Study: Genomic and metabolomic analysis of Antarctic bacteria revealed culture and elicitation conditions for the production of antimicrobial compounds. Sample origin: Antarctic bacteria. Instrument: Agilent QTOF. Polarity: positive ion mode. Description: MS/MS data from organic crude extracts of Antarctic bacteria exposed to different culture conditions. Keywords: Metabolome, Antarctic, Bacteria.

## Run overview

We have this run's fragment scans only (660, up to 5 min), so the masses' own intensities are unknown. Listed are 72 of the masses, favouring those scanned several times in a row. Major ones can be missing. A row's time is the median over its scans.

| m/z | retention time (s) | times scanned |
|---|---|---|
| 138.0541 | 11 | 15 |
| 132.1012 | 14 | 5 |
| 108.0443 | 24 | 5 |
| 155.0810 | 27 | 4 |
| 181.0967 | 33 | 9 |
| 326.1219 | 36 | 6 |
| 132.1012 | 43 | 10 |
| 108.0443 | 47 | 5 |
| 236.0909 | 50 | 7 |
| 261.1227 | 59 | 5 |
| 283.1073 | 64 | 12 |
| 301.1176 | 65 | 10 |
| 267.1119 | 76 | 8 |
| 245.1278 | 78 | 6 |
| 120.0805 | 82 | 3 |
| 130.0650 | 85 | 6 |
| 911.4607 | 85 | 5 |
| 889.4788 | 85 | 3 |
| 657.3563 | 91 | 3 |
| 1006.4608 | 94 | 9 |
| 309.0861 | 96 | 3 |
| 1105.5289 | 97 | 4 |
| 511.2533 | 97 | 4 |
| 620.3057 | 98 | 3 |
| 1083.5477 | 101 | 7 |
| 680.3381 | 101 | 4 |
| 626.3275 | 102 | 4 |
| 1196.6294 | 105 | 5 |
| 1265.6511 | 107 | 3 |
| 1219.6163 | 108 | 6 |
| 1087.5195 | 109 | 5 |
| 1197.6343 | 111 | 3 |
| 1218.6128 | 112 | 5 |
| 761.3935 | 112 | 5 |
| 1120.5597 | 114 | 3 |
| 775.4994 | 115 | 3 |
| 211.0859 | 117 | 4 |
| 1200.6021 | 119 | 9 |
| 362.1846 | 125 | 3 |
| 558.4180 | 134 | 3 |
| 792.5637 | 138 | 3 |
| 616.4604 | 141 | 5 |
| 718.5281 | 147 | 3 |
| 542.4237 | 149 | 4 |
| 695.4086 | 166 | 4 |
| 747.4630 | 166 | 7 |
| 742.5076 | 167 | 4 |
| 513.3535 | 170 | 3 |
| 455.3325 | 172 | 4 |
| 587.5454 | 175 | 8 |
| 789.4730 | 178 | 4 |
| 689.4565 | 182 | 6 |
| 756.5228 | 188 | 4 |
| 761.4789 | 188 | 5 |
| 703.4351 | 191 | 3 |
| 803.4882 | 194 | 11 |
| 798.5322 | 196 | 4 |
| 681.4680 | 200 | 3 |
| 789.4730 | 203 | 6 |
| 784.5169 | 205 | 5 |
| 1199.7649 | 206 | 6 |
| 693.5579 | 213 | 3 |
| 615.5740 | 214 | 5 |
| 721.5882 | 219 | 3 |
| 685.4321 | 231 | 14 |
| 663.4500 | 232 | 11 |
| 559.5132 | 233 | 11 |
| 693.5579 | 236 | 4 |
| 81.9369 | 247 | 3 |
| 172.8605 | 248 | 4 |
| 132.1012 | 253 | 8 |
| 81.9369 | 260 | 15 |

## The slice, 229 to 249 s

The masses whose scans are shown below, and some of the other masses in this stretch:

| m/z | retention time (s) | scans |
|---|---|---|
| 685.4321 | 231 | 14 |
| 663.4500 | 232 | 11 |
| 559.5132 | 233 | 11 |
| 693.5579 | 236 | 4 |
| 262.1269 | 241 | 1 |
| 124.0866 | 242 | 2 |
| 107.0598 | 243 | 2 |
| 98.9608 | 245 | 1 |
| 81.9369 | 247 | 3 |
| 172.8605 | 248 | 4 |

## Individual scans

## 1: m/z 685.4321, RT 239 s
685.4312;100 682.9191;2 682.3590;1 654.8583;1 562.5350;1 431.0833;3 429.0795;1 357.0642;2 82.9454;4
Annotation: Tentative composition C42H63NaO4P+. This ion alone may not settle the call.

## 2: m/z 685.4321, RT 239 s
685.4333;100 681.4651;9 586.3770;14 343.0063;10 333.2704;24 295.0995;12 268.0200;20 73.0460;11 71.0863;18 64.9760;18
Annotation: The ion is C42H63NaO4P+. This ion alone may not settle the call.

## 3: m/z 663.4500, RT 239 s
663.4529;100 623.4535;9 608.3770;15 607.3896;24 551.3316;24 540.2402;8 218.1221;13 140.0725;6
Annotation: Tentatively Tris(2,4-di-tert-butylphenyl)phosphate, CC(C)(C)c1ccc(OP(=O)(Oc2ccc(C(C)(C)C)cc2C(C)(C)C)Oc2ccc(C(C)(C)C)cc2C(C)(C)C)c(C(C)(C)C)c1 (C42H63O4P, [M+H]+).
Candidates for C42H63O4P [M+H]+, with the chance of each:
0.69 Tris(2,4-di-tert-butylphenyl)phosphate, CC(C)(C)c1ccc(OP(=O)(Oc2ccc(C(C)(C)C)cc2C(C)(C)C)Oc2ccc(C(C)(C)C)cc2C(C)(C)C)c(C(C)(C)C)c1
0.31 something else
Assigned peaks:
m/z 551.3316 C34H48O4P+
m/z 607.3896 C38H56O4P+
m/z 663.4529 C42H64O4P+ (precursor)

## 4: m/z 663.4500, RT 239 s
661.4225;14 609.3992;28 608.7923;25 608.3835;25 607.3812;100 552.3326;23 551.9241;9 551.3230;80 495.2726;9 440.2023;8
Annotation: The ion is C42H64O4P+. This scan alone may not settle the call.

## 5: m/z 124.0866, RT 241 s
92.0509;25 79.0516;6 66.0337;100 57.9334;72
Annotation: Likely formula C6H9N3 ([M+H]+, ion C6H10N3+).
Candidates for C6H9N3 [M+H]+, with the chance of each:
0.16 Cyanomethine, Cc1cc(N)nc(C)n1
0.04 N-(2-ethenyliminoethenyl)-N'-methylmethanimidamide, C=CN=C=CNC=NC
0.80 something else
Assigned peaks:
m/z 66.0337 C4H4N+

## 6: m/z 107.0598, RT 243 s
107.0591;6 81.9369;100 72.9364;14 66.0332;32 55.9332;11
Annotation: The ion is C6H7N2+. This ion alone may not settle the call. Much of the strong signal is not assigned to this ion.

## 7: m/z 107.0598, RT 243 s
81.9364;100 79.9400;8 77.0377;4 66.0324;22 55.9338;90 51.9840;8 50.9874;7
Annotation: Tentative composition C6H7N2+. This ion alone may not settle the call. Much of the strong signal is not assigned to this ion.

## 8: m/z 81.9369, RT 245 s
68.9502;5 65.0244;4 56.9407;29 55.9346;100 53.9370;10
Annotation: Reads as inorganic or metal-containing ion.

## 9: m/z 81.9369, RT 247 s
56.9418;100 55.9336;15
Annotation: Reads as inorganic or metal-containing ion.

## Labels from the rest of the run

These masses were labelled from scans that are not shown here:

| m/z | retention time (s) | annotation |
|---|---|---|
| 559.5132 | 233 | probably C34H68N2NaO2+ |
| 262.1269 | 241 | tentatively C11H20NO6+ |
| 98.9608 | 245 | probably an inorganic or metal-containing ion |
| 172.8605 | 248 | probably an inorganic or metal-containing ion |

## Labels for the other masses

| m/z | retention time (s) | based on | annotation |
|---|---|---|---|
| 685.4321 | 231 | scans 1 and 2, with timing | probably [M+Na]+ of the molecule that gives 663.4500 (tentatively Tris(2,4-di-tert-butylphenyl)phosphate), usually a lab contaminant |
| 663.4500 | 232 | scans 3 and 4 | tentatively Tris(2,4-di-tert-butylphenyl)phosphate, C42H63O4P [M+H]+, usually a lab contaminant |
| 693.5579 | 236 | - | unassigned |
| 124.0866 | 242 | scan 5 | probably C6H9N3 [M+H]+ |
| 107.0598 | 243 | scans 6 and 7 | probably C6H7N2+ (the spectrum may be mixed) |
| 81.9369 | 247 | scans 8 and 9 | probably an inorganic or metal-containing ion |

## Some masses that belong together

- At 232 s, 2 masses probably come from one molecule, tentatively Tris(2,4-di-tert-butylphenyl)phosphate (C42H63O4P), usually a lab contaminant: 663.4500 [M+H]+ and 685.4321 [M+Na]+.